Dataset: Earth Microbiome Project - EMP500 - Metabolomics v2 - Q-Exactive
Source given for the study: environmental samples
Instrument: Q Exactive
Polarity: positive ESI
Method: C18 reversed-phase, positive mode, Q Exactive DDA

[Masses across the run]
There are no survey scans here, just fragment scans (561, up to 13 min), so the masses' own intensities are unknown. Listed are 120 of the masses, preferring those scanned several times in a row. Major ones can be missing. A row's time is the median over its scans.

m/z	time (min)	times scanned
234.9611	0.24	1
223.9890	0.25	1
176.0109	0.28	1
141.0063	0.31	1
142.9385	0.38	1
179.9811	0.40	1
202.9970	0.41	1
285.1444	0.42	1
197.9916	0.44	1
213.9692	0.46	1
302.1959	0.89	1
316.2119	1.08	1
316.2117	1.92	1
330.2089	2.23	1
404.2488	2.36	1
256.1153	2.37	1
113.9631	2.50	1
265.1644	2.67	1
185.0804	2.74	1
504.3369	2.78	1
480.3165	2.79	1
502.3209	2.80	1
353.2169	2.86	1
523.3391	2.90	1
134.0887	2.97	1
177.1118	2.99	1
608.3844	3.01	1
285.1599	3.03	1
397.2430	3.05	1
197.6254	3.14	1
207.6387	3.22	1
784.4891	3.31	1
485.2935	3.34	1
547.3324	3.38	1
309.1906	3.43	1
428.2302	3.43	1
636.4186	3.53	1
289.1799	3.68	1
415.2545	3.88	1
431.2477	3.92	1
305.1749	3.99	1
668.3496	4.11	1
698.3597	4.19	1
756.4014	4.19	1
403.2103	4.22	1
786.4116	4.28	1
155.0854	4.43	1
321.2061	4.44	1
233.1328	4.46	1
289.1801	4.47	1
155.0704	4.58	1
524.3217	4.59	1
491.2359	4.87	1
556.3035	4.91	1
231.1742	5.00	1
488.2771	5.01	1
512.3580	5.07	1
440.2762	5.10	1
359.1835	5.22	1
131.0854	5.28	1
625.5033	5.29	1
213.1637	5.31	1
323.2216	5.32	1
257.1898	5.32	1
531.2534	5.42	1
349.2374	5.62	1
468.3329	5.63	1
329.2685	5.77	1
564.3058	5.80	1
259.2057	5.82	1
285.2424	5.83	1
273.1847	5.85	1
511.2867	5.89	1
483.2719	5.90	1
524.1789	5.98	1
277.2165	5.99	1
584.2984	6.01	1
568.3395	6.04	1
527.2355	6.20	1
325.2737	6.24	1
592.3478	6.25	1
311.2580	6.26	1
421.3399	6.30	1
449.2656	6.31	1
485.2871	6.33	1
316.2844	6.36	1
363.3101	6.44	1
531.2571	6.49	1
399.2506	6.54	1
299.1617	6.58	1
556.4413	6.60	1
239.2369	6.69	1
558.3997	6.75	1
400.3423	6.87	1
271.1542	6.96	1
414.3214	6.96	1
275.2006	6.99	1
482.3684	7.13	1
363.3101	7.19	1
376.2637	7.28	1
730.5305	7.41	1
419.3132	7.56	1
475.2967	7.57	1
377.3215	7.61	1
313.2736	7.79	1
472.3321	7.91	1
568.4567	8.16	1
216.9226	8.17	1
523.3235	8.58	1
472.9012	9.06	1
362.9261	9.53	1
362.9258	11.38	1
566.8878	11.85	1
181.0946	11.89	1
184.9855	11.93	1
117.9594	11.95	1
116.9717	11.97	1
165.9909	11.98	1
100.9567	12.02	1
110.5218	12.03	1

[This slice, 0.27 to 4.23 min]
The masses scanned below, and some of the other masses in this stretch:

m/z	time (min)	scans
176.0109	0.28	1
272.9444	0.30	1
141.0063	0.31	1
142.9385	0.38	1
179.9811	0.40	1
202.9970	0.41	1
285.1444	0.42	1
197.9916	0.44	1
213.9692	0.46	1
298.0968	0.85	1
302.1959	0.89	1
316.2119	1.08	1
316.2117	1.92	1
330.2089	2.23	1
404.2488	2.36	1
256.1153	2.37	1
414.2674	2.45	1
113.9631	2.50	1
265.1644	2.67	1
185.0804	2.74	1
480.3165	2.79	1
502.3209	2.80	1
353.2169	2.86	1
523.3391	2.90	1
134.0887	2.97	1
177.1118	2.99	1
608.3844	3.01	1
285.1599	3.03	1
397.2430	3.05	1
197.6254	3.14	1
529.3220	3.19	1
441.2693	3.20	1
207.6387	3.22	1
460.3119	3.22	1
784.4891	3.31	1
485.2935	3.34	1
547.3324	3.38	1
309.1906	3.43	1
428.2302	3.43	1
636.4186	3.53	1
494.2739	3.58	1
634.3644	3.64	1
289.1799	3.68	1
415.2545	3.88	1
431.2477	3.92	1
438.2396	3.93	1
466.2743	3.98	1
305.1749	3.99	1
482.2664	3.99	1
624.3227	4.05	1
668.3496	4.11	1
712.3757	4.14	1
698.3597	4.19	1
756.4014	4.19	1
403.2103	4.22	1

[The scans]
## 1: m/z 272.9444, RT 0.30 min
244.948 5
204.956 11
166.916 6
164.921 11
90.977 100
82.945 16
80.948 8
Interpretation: Reads as inorganic or metal-containing ion. (p = 0.80)

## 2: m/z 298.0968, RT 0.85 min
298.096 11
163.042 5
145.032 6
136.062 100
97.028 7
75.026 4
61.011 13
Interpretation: 5'-methylthioadenosine, C11H15N5O3S, [M+H]+, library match (level 2). SMILES C1(O)C(CSC)OC(n2cnc3c(N)ncnc32)C1O.
Fragment ions: m/z 61.011 C2H5S+ | m/z 75.026 C3H7S+ | m/z 97.028 C5H5O2+ | m/z 136.062 C5H6N5+ protonated adenine | m/z 145.032 C6H9O2S+ | m/z 163.042 C6H11O3S+ from *C1OC(CSC)C(O)C1O | m/z 298.096 C11H16N5O3S+ (precursor)

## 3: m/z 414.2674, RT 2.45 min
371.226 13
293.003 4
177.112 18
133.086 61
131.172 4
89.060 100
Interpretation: The ion is C18H40NO9+. (p = 0.99). Class: Organooxygen compounds.
Possible structures (probability): C=COCCOCCOCCOCCOCCOCCOCCOCCO as [M+NH4]+ (45%) | NCCOCCOCCOCCOCCOCCOCCOCCOCCO as [M+H]+ (21%) | CCCC(=O)OCCOCCOCCOCCOCCOCCOCCO as [M+NH4]+ (4%) | not listed (30%)
Fragment ions: m/z 89.060 C4H9O2+ | m/z 133.086 C6H13O3+ | m/z 177.112 C8H17O4+

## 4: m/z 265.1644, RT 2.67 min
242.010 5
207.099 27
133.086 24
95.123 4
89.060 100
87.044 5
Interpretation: The ion is C12H25O6+. (p = 1.00).
Possible structures (probability): 18-Crown-6, C1COCCOCCOCCOCCOCCO1 as [M+H]+ (43%) | Hexaethylene glycol, OCCOCCOCCOCCOCCOCCO as [M+H-H2O]+ (41%) | not listed (16%)
Fragment ions: m/z 87.044 C4H7O2+ | m/z 89.060 C4H9O2+ | m/z 133.086 C6H13O3+

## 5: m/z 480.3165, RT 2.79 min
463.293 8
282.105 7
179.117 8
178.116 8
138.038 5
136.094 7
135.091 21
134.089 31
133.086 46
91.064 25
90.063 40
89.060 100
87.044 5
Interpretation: Low-mass fragments fit 133.086 C6H13O3+, 89.060 C4H9O2+, 87.044 C4H7O2+. Often a marker: 133.086 (polyethylene glycol unit), 89.060 (polyethylene glycol unit); isomers are possible. Formula: undetermined. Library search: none.

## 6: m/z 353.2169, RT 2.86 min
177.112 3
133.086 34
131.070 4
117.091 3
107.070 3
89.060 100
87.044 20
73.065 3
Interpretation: The ion is C16H33O8+. (p = 1.00).
Possible structures (probability): Octaethylene glycol, OCCOCCOCCOCCOCCOCCOCCOCCO as [M+H-H2O]+ (40%) | 1,4,7,10,13,16,19,22-octaoxacyclotetracosane, C1COCCOCCOCCOCCOCCOCCOCCO1 as [M+H]+ (39%) | not listed (21%)
Fragment ions: m/z 87.044 C4H7O2+ | m/z 89.060 C4H9O2+ | m/z 133.086 C6H13O3+

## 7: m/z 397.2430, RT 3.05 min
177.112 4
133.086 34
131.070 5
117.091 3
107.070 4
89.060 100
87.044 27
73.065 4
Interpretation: Ion formula probably C18H37O9+. (p = 0.90).
Possible structures (probability): Nonaethylene glycol, OCCOCCOCCOCCOCCOCCOCCOCCOCCO as [M+H-H2O]+ (29%) | C=COCCOCCOCCOCCOCCOCCOCCOCCO as [M+H]+ (23%) | 1,4,7,10,13,16,19,22,25-nonaoxacycloheptacosane, C1COCCOCCOCCOCCOCCOCCOCCOCCO1 as [M+H]+ (11%) | CCOCCOCCOCCOCCOCCOCCOCCC(=O)OC as [M+H]+ (6%) | not listed (31%)
Fragment ions: m/z 73.065 C4H9O+ | m/z 87.044 C4H7O2+ | m/z 89.060 C4H9O2+ | m/z 131.070 C6H11O3+ | m/z 133.086 C6H13O3+ | m/z 177.112 C8H17O4+

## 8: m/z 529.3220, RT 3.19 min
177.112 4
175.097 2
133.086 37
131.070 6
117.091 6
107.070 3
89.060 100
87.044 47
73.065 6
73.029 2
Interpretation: The ion is C24H49O12+. (p = 0.98).
Possible structures (probability): dodecaethylene glycol, OCCOCCOCCOCCOCCOCCOCCOCCOCCOCCOCCOCCO as [M+H-H2O]+ (25%) | C=COCCOCCOCCOCCOCCOCCOCCOCCOCCOCCOCCO as [M+H]+ (23%) | CCOCCOCCOCCOCCOCCOCCOCCOCCOCCOCCC(=O)OC as [M+H]+ (9%) | 18-Crown-6, C1COCCOCCOCCOCCOCCO1 as [2M+H]+ (4%) | C1COCCOCCOCCOCCOCCOCCOCCOCCOCCOCCOCCO1 as [M+H]+ (3%) | not listed (36%)
Fragment ions: m/z 73.065 C4H9O+ | m/z 87.044 C4H7O2+ | m/z 89.060 C4H9O2+ | m/z 117.091 C6H13O2+ | m/z 131.070 C6H11O3+ | m/z 133.086 C6H13O3+ | m/z 177.112 C8H17O4+

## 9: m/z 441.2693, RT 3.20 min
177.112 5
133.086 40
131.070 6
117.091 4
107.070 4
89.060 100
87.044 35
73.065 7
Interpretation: The ion is C20H41O10+. (p = 1.00).
Possible structures (probability): decaethylene glycol, OCCOCCOCCOCCOCCOCCOCCOCCOCCOCCO as [M+H-H2O]+ (20%) | CCOCCOCCOCCOCCOCCOCCOCCOCCC(=O)OC as [M+H]+ (10%) | C=COCCOCCOCCOCCOCCOCCOCCOCCOCCO as [M+H]+ (in silico) (7%) | 1,4,7,10,13,16,19,22,25,28-decaoxacyclotriacontane, C1COCCOCCOCCOCCOCCOCCOCCOCCOCCO1 as [M+H]+ (5%) | not listed (58%)
Fragment ions: m/z 73.065 C4H9O+ | m/z 87.044 C4H7O2+ | m/z 89.060 C4H9O2+ | m/z 117.091 C6H13O2+ | m/z 131.070 C6H11O3+ | m/z 133.086 C6H13O3+ | m/z 177.112 C8H17O4+

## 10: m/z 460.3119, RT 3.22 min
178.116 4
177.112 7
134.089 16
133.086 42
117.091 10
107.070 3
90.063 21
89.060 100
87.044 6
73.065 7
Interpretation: Likely formula C20H42O10 ([M+NH4]+, ion C20H46NO10+). (p = 0.95).
Possible structures for C20H42O10 [M+NH4]+ (probability): OCCOCCOCCOCCOCCCCOCCOCCOCCOCCO (48%) | PEG-10EO, CCOCCOCCOCCOCCOCCOCCOCCOCCOCCO (8%) | not listed (44%)
Fragment ions: m/z 73.065 C4H9O+ | m/z 87.044 C4H7O2+ | m/z 89.060 C4H9O2+ | m/z 117.091 C6H13O2+ | m/z 133.086 C6H13O3+ | m/z 177.112 C8H17O4+

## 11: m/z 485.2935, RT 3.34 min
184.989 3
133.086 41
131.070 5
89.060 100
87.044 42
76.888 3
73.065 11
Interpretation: The ion is C22H45O11+. (p = 0.97).
Fragment ions: m/z 73.065 C4H9O+ | m/z 87.044 C4H7O2+ | m/z 89.060 C4H9O2+ | m/z 131.070 C6H11O3+ | m/z 133.086 C6H13O3+

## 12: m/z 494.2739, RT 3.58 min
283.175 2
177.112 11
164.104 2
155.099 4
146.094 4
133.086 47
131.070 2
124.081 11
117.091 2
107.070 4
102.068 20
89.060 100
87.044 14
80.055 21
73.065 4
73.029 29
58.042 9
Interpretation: Low-mass fragments fit 133.086 C6H13O3+, 89.060 C4H9O2+, 87.044 C4H7O2+, 73.029 C3H5O2+. Often a marker: 133.086 (polyethylene glycol unit), 89.060 (polyethylene glycol unit); isomers are possible. Candidate ion formulas, none certain: C26H40NO8+, score 0.22. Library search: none.

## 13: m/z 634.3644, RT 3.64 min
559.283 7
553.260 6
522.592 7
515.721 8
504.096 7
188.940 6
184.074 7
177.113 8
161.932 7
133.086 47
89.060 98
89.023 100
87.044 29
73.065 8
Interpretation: Low-mass fragments fit 133.086 C6H13O3+, 89.060 C4H9O2+, 89.023 C3H5O3+, 87.044 C4H7O2+, 73.065 C4H9O+. Often a marker: 133.086 (polyethylene glycol unit), 89.060 (polyethylene glycol unit); isomers are possible. Formula: undetermined. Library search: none.

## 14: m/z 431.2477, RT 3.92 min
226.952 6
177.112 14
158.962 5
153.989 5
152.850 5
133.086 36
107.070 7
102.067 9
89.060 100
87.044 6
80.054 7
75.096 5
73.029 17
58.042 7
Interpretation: Low-mass fragments fit 133.086 C6H13O3+, 107.070 C4H11O3+, 89.060 C4H9O2+, 87.044 C4H7O2+, 73.029 C3H5O2+. Often a marker: 133.086 (polyethylene glycol unit), 89.060 (polyethylene glycol unit); isomers are possible. Candidate ion formulas, none certain: C18H39O11+, score 0.19. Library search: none.

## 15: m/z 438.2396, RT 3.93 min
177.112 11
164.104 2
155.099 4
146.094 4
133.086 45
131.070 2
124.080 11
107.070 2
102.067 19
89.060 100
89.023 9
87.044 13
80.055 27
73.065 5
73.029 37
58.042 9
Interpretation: Likely formula C25H31N3O4 ([M+H]+, ion C25H32N3O4+). This scan alone may not settle the call. (p = 0.74).
Possible structures for C25H31N3O4 [M+H]+ (probability): Dicoumaroyl Spermidine, O=C(C=Cc1ccc(O)cc1)NCCCCNCCCNC(=O)C=Cc1ccc(O)cc1 (38%) | O=C1CC(c2ccc(O)cc2)NCCCN(C(=O)C=Cc2ccc(O)cc2)CCCCN1 (6%) | not listed (56%)
Fragment ions: m/z 73.029 C3H5O2+ | m/z 73.065 C4H9O+ | m/z 87.044 C4H7O2+ | m/z 89.023 C3H5O3+

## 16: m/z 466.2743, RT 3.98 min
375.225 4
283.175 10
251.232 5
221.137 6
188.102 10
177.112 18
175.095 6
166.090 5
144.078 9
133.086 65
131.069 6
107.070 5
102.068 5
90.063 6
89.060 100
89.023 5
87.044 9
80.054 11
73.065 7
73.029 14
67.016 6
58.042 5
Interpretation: Low-mass fragments fit 133.086 C6H13O3+, 107.070 C4H11O3+, 89.060 C4H9O2+, 89.023 C3H5O3+, 87.044 C4H7O2+, 73.065 C4H9O+, 73.029 C3H5O2+. Often a marker: 133.086 (polyethylene glycol unit), 89.060 (polyethylene glycol unit); isomers are possible. Formula: undetermined. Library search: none.

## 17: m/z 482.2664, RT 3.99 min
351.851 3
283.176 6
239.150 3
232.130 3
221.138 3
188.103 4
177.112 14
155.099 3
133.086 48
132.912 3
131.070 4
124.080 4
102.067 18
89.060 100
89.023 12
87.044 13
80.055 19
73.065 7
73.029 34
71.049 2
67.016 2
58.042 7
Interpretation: Low-mass fragments fit 133.086 C6H13O3+, 89.060 C4H9O2+, 89.023 C3H5O3+, 87.044 C4H7O2+, 73.065 C4H9O+, 73.029 C3H5O2+. Often a marker: 133.086 (polyethylene glycol unit), 89.060 (polyethylene glycol unit); isomers are possible. Formula: undetermined. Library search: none.

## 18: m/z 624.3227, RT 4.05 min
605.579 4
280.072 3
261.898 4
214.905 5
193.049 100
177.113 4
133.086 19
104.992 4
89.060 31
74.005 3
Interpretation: Low-mass fragments fit 133.086 C6H13O3+, 89.060 C4H9O2+. Often a marker: 133.086 (polyethylene glycol unit), 89.060 (polyethylene glycol unit); isomers are possible. Formula: undetermined. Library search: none.

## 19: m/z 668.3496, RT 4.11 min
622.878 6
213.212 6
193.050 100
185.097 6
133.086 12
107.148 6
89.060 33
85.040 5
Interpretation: Low-mass fragments fit 133.086 C6H13O3+, 89.060 C4H9O2+. Often a marker: 89.060 (polyethylene glycol unit); isomers are possible. Formula: undetermined. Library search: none.

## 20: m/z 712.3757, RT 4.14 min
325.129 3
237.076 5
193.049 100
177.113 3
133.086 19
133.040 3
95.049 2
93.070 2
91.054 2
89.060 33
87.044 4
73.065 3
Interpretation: Likely formula C32H54O16 ([M+NH4]+, ion C32H58NO16+). (p = 0.93). Class: Benzene and substituted derivatives.
Possible structures for C32H54O16 [M+NH4]+ (probability): O=C(OCCOCCOCCOCCOCCOCCO)c1ccccc1C(=O)OCCOCCOCCOCCOCCOCCO (in silico) (9%) | O=C(OCCOCCOCCOCCOCCOCCO)c1ccc(C(=O)OCCOCCOCCOCCOCCOCCO)cc1 (in silico) (3%) | not listed (88%)
Fragment ions: m/z 89.060 C4H9O2+ | m/z 133.086 C6H13O3+ | m/z 193.049 C10H9O4+ | m/z 237.076 C12H13O5+

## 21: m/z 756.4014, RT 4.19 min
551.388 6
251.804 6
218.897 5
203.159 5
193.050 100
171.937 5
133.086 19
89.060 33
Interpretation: Low-mass fragments fit 133.086 C6H13O3+, 89.060 C4H9O2+. Often a marker: 133.086 (polyethylene glycol unit), 89.060 (polyethylene glycol unit); isomers are possible. Formula: undetermined. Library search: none.

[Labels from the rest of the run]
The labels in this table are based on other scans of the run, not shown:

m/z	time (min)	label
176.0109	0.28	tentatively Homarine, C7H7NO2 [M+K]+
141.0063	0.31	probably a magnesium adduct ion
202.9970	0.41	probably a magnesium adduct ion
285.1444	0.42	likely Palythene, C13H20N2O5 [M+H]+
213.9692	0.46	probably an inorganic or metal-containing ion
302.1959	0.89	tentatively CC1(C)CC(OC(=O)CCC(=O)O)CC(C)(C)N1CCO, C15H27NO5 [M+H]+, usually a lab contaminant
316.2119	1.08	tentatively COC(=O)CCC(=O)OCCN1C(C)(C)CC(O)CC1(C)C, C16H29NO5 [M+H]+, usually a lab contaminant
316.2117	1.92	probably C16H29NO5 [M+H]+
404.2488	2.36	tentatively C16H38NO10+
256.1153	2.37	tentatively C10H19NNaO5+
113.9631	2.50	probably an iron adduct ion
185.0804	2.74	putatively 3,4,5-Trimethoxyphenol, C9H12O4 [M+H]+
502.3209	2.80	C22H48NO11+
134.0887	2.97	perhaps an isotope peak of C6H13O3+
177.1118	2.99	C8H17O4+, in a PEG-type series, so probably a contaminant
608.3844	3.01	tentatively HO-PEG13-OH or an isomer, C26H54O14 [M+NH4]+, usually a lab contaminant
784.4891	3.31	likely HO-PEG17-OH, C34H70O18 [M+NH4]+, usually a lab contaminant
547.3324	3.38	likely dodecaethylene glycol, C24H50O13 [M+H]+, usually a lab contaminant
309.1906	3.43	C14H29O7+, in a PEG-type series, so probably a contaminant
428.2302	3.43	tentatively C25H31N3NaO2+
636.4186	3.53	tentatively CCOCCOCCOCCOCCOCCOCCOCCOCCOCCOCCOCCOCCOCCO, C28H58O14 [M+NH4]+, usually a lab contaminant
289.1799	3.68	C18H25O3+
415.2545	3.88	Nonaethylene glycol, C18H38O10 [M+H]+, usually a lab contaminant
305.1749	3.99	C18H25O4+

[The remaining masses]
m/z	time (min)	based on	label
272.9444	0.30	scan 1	probably an inorganic or metal-containing ion
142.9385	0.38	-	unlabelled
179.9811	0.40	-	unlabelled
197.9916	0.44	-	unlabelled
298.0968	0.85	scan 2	putatively 5'-methylthioadenosine, C11H15N5O3S [M+H]+
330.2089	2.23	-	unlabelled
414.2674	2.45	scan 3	C18H40NO9+
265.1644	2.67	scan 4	C12H25O6+, in a PEG-type series, so probably a contaminant
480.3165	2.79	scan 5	unlabelled
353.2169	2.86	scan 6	C16H33O8+, in a PEG-type series, so probably a contaminant
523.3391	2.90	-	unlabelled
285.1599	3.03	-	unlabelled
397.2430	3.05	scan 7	tentatively C18H37O9+, in a PEG-type series, so probably a contaminant
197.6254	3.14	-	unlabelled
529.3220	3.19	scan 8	C24H49O12+
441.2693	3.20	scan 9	C20H41O10+, in a PEG-type series, so probably a contaminant
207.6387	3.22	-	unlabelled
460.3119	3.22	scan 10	probably C20H42O10 [M+NH4]+
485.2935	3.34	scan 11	C22H45O11+
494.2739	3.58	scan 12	unlabelled
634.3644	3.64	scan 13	unlabelled
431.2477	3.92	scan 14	unlabelled
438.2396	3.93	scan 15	probably C25H31N3O4 [M+H]+
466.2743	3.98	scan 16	unlabelled
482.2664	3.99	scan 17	unlabelled
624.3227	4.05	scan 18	unlabelled
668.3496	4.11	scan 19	unlabelled
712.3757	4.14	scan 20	probably C32H54O16 [M+NH4]+
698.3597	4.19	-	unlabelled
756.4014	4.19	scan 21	unlabelled
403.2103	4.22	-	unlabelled